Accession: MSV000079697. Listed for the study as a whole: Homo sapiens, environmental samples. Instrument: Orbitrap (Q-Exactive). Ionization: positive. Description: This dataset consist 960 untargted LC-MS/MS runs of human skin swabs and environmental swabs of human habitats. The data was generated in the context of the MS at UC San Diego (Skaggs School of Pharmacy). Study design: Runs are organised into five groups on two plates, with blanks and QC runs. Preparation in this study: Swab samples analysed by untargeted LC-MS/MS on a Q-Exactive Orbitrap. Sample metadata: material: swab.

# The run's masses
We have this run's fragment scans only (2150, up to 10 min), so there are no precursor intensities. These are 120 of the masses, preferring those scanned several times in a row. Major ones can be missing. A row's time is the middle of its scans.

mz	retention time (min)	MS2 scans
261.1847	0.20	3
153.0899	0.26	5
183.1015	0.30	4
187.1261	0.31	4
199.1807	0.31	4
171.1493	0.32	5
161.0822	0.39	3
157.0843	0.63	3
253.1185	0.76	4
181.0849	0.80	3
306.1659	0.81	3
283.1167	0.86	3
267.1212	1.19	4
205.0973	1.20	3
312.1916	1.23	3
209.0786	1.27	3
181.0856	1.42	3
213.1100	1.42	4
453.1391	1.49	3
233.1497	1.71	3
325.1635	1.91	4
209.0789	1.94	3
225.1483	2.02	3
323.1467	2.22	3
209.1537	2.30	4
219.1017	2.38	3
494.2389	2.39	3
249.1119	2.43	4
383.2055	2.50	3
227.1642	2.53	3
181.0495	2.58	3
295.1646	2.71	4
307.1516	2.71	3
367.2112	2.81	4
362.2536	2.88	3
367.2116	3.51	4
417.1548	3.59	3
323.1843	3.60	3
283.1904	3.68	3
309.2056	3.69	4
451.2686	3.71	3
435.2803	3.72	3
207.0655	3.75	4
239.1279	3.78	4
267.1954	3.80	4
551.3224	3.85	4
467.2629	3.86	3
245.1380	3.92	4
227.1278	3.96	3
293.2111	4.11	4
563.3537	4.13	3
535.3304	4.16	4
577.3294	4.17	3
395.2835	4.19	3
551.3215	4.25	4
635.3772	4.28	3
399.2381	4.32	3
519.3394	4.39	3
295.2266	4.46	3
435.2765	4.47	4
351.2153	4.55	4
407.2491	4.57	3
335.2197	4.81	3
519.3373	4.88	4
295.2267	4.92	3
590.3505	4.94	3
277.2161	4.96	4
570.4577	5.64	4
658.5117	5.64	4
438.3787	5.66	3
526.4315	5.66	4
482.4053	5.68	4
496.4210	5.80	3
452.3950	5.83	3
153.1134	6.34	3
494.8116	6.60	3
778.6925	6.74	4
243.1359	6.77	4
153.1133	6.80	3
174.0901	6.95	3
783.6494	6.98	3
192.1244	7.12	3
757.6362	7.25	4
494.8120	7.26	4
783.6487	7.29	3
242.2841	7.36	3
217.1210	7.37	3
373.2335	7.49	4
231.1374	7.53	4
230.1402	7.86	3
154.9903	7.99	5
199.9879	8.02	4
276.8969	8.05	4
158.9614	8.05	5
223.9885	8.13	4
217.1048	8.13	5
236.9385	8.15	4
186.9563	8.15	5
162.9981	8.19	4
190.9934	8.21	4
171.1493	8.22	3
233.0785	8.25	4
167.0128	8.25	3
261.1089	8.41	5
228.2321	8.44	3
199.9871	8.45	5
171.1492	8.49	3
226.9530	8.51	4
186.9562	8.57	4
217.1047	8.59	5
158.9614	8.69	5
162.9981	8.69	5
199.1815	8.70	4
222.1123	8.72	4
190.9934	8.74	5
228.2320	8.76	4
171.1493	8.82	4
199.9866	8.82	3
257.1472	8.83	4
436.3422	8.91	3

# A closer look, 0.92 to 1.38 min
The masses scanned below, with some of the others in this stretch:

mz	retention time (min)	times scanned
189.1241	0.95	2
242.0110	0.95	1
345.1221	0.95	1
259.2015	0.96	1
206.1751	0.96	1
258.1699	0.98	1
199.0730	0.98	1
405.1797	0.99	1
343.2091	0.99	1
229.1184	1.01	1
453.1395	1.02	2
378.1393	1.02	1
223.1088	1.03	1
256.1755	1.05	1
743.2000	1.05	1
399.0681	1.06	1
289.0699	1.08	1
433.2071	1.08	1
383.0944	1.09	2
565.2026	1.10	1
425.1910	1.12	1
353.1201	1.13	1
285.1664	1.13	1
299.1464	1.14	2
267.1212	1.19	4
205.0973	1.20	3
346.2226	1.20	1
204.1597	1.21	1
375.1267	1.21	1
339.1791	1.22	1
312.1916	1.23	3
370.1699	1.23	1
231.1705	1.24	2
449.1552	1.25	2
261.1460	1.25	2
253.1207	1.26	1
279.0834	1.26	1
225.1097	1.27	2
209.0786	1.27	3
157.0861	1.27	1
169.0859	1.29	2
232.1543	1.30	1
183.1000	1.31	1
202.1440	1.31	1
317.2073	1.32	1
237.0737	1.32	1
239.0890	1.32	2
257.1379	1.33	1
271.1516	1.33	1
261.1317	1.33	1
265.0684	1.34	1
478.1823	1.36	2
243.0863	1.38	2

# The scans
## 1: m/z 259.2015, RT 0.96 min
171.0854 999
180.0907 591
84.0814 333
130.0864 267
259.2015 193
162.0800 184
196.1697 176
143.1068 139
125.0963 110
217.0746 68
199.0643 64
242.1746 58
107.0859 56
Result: Fragments with one fitting formula: 143.1068 C8H15O2+, 130.0864 C6H12NO2+, 84.0814 C5H10N+.

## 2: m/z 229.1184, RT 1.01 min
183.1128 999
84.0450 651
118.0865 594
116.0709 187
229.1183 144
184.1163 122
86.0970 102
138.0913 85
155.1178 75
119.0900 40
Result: Putatively Pyroglutamylvaline (C10H16N2O4, [M+H]+): CC(C)C(NC(=O)C1CCC(=O)N1)C(=O)O. Class: Carboxylic acids and derivatives.
Assigned peaks: 84.0450: C4H6NO+ | 86.0970: C5H12N+ | 116.0709: C5H10NO2+ | 118.0865: C5H12NO2+ | 138.0913: C8H12NO+ loss of C2H5NO3 | 155.1178: C8H15N2O+ loss of C2H2O3 | 183.1128: C9H15N2O2+ loss of CH2O2 | 229.1183: C10H17N2O4+ (precursor)

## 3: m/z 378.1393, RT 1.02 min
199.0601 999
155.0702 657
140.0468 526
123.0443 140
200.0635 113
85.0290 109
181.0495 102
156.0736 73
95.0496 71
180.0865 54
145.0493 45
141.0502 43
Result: Glucosyringic acid, COc1cc(C(=O)O)cc(OC)c1OC1OC(CO)C(O)C(O)C1O or a close isomer (C15H20O10, [M+NH4]+). (p = 0.94). Class: Tannins.
Structure candidates for C15H20O10 [M+NH4]+, most likely first: Glucosyringic acid, COc1cc(C(=O)O)cc(OC)c1OC1OC(CO)C(O)C(O)C1O: 0.40 | Benzoic acid + 1O, 2MeO, O-Hex, COc1cc(C(=O)OC2OC(CO)C(O)C(O)C2O)cc(OC)c1O: 0.12 | not listed: 0.48
Assigned peaks: 85.0290: C4H5O2+ | 95.0496: C6H7O+ | 123.0443: C7H7O2+ | 140.0468: C7H8O3+• | 145.0493: C6H9O4+ | 155.0702: C8H11O3+ | 180.0865: C6H14NO5+ | 181.0495: C9H9O4+ | 199.0601: C9H11O5+

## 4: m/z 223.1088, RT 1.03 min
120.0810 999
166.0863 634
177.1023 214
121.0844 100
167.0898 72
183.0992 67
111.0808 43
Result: C11H14N2O3, seen as [M+H]+. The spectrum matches Glycyl-L-phenylalanine, NCC(=O)NC(Cc1ccccc1)C(=O)O (MSI level 2).
Assigned peaks: 120.0810: C8H10N+ phenylalanine immonium | 166.0863: C9H12NO2+ loss of C2H3NO | 177.1023: C10H13N2O+ loss of CH2O2

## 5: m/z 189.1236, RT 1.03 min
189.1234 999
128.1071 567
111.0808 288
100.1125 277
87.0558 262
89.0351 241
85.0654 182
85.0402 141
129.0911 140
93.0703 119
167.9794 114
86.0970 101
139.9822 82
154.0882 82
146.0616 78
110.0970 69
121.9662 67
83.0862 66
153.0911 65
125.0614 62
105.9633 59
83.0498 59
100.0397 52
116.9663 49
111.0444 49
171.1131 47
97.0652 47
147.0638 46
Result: Ion C8H17N2O3+, likely [M+H]+ of C8H16N2O3; structure open. (p = 0.84).
Assigned peaks: 83.0498: C5H7O+ | 83.0862: C6H11+ | 85.0402: C3H5N2O+ | 85.0654: C5H9O+ | 86.0970: C5H12N+ | 87.0558: C3H7N2O+ | 89.0351: C2H5N2O2+ | 93.0703: C7H9+ | 97.0652: C6H9O+ loss of C2H8N2O2 | 100.0397: C4H6NO2+ loss of C4H11NO | 100.1125: C6H14N+ loss of C2H3NO3 | 110.0970: C7H12N+ loss of CH5NO3 | 111.0444: C6H7O2+ | 111.0808: C7H11O+ loss of CH6N2O2 | 128.1071: C7H14NO+ loss of CH3NO2 | 129.0911: C7H13O2+ loss of CH4N2O | 171.1131: C8H15N2O2+ loss of H2O | 189.1234: C8H17N2O3+ (precursor)

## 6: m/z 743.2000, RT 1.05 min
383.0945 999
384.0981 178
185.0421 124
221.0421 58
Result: Appears at about the same time as scan 3, and together they fit one molecule, C15H20O10, as [M+NH4]+ there and [2M+Na]+ here. So this ion is probably C30H40NaO20+.
Assigned peaks: 185.0421: C6H10NaO5+ | 221.0421: C9H10NaO5+ | 383.0945: C15H20NaO10+

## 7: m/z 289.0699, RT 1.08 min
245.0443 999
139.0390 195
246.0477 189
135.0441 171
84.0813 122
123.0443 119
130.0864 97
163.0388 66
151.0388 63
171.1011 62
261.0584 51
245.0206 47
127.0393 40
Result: Tentative formulas, best first: C10H14ClN4O4+, score 0.20. Fragments with one fitting formula: 139.0390 C7H7O3+, 130.0864 C6H12NO2+, 123.0443 C7H7O2+, 84.0813 C5H10N+.

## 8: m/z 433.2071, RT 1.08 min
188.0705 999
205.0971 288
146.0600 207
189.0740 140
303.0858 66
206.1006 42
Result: Ion C21H29N4O6+, likely [M+H]+ of C21H28N4O6; structure open. (p = 0.98).
Assigned peaks: 146.0600: C9H8NO+ | 188.0705: C11H10NO2+ | 205.0971: C11H13N2O2+ | 303.0858: C16H15O6+

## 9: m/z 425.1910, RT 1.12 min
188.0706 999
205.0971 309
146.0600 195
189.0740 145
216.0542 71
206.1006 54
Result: No confident match or formula.

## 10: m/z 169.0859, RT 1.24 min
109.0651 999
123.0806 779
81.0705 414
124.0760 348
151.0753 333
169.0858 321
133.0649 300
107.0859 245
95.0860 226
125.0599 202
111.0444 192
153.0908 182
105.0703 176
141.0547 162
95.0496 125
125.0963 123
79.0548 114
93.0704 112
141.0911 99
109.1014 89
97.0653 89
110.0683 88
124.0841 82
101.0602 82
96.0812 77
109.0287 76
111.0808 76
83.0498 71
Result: Ion formula C9H13O3+; adduct and structure open. (p = 1.00).
Assigned peaks: 79.0548: C6H7+ loss of C3H6O3 | 81.0705: C6H9+ loss of C3H4O3 | 83.0498: C5H7O+ loss of C4H6O2 | 93.0704: C7H9+ loss of C2H4O3 | 95.0496: C6H7O+ loss of C3H6O2 | 95.0860: C7H11+ loss of C2H2O3 | 97.0653: C6H9O+ loss of C3H4O2 | 101.0602: C5H9O2+ loss of C4H4O | 105.0703: C8H9+ loss of CH2O2 + H2O | 107.0859: C8H11+ loss of CH2O3 | 109.0287: C6H5O2+ loss of C3H8O | 109.0651: C7H9O+ loss of C2H4O2 | 111.0444: C6H7O2+ loss of C3H6O | 111.0808: C7H11O+ loss of C2H2O2 | 125.0599: C7H9O2+ loss of C2H4O | 133.0649: C9H9O+ loss of 2 H2O | 141.0547: C7H9O3+ loss of C2H4 | 141.0911: C8H13O2+ loss of CO | 151.0753: C9H11O2+ loss of H2O | 169.0858: C9H13O3+ (precursor)

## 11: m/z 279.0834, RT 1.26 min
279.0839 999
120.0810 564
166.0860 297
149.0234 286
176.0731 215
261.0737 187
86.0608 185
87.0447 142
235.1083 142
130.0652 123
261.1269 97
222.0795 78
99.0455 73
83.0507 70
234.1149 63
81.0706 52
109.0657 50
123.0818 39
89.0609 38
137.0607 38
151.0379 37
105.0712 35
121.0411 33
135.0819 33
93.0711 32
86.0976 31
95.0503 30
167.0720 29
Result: Tentative formulas, best first: C10H19N2O3S2+, score 0.22. Neutral losses: H2O to 261.0737. Fragments with one fitting formula: 130.0652 C9H8N+, 87.0447 C4H7O2+, 86.0608 C4H8NO+, 81.0706 C6H9+.

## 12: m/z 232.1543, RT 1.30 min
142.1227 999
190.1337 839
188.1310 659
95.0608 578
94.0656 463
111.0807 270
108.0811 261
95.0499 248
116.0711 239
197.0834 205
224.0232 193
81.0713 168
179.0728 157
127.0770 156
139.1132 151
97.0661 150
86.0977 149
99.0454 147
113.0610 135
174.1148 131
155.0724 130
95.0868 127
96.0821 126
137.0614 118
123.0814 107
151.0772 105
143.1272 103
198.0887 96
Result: Best ion formula, uncertain: C11H22NO4+.

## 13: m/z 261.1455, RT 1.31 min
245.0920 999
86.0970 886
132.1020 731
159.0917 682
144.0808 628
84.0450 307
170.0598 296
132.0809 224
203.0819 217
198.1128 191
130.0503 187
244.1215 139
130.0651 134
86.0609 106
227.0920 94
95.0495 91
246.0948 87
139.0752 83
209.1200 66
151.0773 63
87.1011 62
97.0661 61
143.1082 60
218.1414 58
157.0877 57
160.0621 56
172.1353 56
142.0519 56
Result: Ion formula C11H21N2O5+; adduct and structure open. (p = 1.00). Class: Carboxylic acids and derivatives.
Assigned peaks: 84.0450: C4H6NO+ | 86.0609: C4H8NO+ | 86.0970: C5H12N+ | 95.0495: C6H7O+ | 130.0503: C5H8NO3+ | 130.0651: C9H8N+ | 132.0809: C9H10N+ | 132.1020: C6H14NO2+ | 139.0752: C8H11O2+ | 144.0808: C10H10N+ | 159.0917: C10H11N2+ | 198.1128: C10H16NO3+ loss of CH5NO2

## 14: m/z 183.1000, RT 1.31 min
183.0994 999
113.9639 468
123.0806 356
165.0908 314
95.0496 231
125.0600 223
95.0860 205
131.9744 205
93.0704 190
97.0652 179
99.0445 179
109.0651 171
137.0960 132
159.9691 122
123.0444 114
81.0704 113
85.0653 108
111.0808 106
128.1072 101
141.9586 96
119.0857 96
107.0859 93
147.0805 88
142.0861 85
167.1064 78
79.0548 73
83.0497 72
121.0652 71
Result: Fragments with one fitting formula: 137.0960 C9H13O+, 125.0600 C7H9O2+, 123.0444 C7H7O2+, 121.0652 C8H9O+, 119.0857 C9H11+, 111.0808 C7H11O+, 109.0651 C7H9O+, 107.0859 C8H11+, 99.0445 C5H7O2+, 97.0652 C6H9O+, 85.0653 C5H9O+.

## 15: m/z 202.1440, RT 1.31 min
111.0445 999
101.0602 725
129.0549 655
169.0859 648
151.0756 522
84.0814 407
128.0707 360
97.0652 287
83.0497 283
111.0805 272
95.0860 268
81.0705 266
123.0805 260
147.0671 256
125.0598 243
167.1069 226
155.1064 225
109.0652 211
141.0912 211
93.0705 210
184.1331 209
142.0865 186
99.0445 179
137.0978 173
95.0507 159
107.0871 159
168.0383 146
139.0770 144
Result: Best ion formula, uncertain: C10H20NO3+. (p = 0.84).
Assigned peaks: 81.0705: C6H9+ | 83.0497: C5H7O+ | 93.0705: C7H9+ | 95.0860: C7H11+ | 97.0652: C6H9O+ | 99.0445: C5H7O2+ | 101.0602: C5H9O2+ | 109.0652: C7H9O+ | 111.0445: C6H7O2+ | 111.0805: C7H11O+ loss of C3H9NO2 | 125.0598: C7H9O2+ | 129.0549: C6H9O3+ loss of C4H11N | 141.0912: C8H13O2+ loss of C2H7NO | 155.1064: C9H15O2+ loss of CH5NO | 167.1069: C10H15O2+ loss of H2O + NH3 | 184.1331: C10H18NO2+ loss of H2O

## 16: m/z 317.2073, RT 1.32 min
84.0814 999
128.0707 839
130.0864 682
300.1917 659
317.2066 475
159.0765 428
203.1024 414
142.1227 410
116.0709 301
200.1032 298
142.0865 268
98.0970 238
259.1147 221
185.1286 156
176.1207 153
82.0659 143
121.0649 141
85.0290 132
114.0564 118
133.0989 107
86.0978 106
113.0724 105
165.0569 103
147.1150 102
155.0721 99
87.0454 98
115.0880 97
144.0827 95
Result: Best ion formula, uncertain: C15H29N2O5+. A better scan would help confirm this. (p = 0.76).
Assigned peaks: 82.0659: C5H8N+ | 84.0814: C5H10N+ | 85.0290: C4H5O2+ | 98.0970: C6H12N+ | 116.0709: C5H10NO2+ | 121.0649: C8H9O+ | 128.0707: C6H10NO2+ | 130.0864: C6H12NO2+ | 142.0865: C7H12NO2+ | 142.1227: C8H16NO+ | 159.0765: C6H11N2O3+ | 176.1207: C12H16O+• | 185.1286: C9H17N2O2+ | 203.1024: C8H15N2O4+ | 317.2066: C15H29N2O5+ (precursor)

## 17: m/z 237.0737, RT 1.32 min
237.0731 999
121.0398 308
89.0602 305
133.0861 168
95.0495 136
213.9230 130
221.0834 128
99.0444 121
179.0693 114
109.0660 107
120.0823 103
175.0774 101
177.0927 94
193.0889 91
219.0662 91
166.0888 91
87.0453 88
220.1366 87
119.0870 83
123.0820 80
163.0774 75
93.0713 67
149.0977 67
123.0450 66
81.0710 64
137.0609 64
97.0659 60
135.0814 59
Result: Fragments with one fitting formula: 133.0861 C6H13O3+, 99.0444 C5H7O2+, 95.0495 C6H7O+, 89.0602 C4H9O2+.

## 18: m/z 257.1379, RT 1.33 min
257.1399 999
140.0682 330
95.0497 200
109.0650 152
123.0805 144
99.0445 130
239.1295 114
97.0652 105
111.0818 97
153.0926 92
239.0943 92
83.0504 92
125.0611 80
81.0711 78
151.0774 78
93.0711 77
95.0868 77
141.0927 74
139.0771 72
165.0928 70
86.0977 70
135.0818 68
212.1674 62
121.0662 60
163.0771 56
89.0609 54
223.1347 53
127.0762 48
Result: Fragments with one fitting formula: 127.0762 C7H11O2+, 109.0650 C7H9O+, 99.0445 C5H7O2+, 97.0652 C6H9O+, 95.0497 C6H7O+.

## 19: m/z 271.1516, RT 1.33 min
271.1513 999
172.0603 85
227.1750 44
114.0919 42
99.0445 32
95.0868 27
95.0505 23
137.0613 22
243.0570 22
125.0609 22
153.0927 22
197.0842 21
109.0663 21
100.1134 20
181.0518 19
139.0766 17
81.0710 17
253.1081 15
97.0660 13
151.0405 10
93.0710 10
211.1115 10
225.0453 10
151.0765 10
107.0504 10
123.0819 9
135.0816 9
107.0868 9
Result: Fragments with one fitting formula: 114.0919 C6H12NO+.

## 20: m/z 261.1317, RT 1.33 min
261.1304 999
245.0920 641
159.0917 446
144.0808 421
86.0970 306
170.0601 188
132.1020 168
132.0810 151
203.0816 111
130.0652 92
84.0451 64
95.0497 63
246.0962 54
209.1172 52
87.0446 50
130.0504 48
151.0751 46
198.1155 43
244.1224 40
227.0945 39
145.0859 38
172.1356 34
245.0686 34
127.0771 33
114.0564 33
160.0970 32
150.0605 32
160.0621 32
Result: Fragments with one fitting formula: 132.1020 C6H14NO2+, 132.0810 C9H10N+, 95.0497 C6H7O+, 86.0970 C5H12N+, 84.0451 C4H6NO+.

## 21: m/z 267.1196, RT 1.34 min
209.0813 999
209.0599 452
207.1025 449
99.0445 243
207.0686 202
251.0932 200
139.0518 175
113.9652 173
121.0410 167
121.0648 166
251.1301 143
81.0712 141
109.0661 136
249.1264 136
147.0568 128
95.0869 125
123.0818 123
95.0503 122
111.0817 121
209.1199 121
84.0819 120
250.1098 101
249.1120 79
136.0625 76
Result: Fragments with one fitting formula: 99.0445 C5H7O2+.

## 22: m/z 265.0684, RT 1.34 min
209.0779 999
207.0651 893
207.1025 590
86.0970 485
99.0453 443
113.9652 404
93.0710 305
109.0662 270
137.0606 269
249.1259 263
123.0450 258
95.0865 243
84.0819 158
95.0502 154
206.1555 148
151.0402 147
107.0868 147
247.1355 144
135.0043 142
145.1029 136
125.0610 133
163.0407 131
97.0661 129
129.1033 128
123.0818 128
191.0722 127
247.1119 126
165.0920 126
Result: Fragments with one fitting formula: 86.0970 C5H12N+.

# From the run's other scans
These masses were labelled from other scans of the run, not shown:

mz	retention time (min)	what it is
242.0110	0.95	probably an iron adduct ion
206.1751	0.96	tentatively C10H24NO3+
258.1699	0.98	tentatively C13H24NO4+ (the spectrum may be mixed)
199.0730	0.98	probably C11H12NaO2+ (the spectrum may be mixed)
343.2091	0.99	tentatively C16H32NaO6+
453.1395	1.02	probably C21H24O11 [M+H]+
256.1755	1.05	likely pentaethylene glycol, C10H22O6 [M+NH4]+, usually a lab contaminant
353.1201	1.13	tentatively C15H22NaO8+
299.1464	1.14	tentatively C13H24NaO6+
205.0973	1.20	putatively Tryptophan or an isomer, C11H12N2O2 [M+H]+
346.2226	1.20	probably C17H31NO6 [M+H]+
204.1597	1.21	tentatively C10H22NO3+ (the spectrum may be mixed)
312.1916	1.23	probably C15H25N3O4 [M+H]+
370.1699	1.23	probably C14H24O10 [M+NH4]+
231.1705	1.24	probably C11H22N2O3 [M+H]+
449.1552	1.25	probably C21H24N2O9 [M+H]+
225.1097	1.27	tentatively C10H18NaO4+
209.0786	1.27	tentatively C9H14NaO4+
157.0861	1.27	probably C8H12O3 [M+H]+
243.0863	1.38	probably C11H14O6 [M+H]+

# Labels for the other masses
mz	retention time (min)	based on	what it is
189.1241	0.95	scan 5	probably C8H16N2O3 [M+H]+
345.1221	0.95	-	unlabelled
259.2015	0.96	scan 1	unlabelled
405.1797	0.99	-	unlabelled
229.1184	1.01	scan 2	putatively Pyroglutamylvaline, C10H16N2O4 [M+H]+
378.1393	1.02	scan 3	Glucosyringic acid or an isomer, C15H20O10 [M+NH4]+
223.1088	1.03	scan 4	putatively Glycyl-L-phenylalanine, C11H14N2O3 [M+H]+
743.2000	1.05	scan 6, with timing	probably [2M+Na]+ of the molecule that gives 378.1393 (Glucosyringic acid or an isomer)
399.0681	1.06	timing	probably [M+K]+ of the molecule that gives 378.1393 (Glucosyringic acid or an isomer)
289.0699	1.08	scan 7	unlabelled
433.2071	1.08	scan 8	probably C21H28N4O6 [M+H]+
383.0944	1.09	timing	probably [M+Na]+ of the molecule that gives 378.1393 (Glucosyringic acid or an isomer)
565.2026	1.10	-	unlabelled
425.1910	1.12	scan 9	unlabelled
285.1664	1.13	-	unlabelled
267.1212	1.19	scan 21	unlabelled
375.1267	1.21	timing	probably [M+Na]+ of the molecule that gives 370.1699 (C14H24O10)
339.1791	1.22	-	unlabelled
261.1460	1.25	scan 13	C11H21N2O5+
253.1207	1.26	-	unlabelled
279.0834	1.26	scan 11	unlabelled
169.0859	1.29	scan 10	C9H13O3+
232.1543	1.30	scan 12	tentatively C11H22NO4+
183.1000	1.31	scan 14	unlabelled
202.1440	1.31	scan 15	tentatively C10H20NO3+
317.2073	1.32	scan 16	tentatively C15H29N2O5+
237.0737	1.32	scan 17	unlabelled
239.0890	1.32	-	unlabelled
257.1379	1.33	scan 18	unlabelled
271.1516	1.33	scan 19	unlabelled
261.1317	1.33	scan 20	unlabelled
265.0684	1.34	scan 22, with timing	probably [M+Na]+ of the molecule that gives 243.0863 (C11H14O6)
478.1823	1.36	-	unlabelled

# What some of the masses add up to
- At 1.02 min, 4 masses probably come from one molecule, Glucosyringic acid or an isomer (C15H20O10): 378.1393 [M+NH4]+, 383.0944 [M+Na]+, 399.0681 [M+K]+ and 743.2000 [2M+Na]+.
- At 1.23 min, 2 masses probably come from one molecule, C14H24O10: 370.1699 [M+NH4]+ and 375.1267 [M+Na]+.
- At 1.38 min, 2 masses probably come from one molecule, C11H14O6: 243.0863 [M+H]+ and 265.0684 [M+Na]+.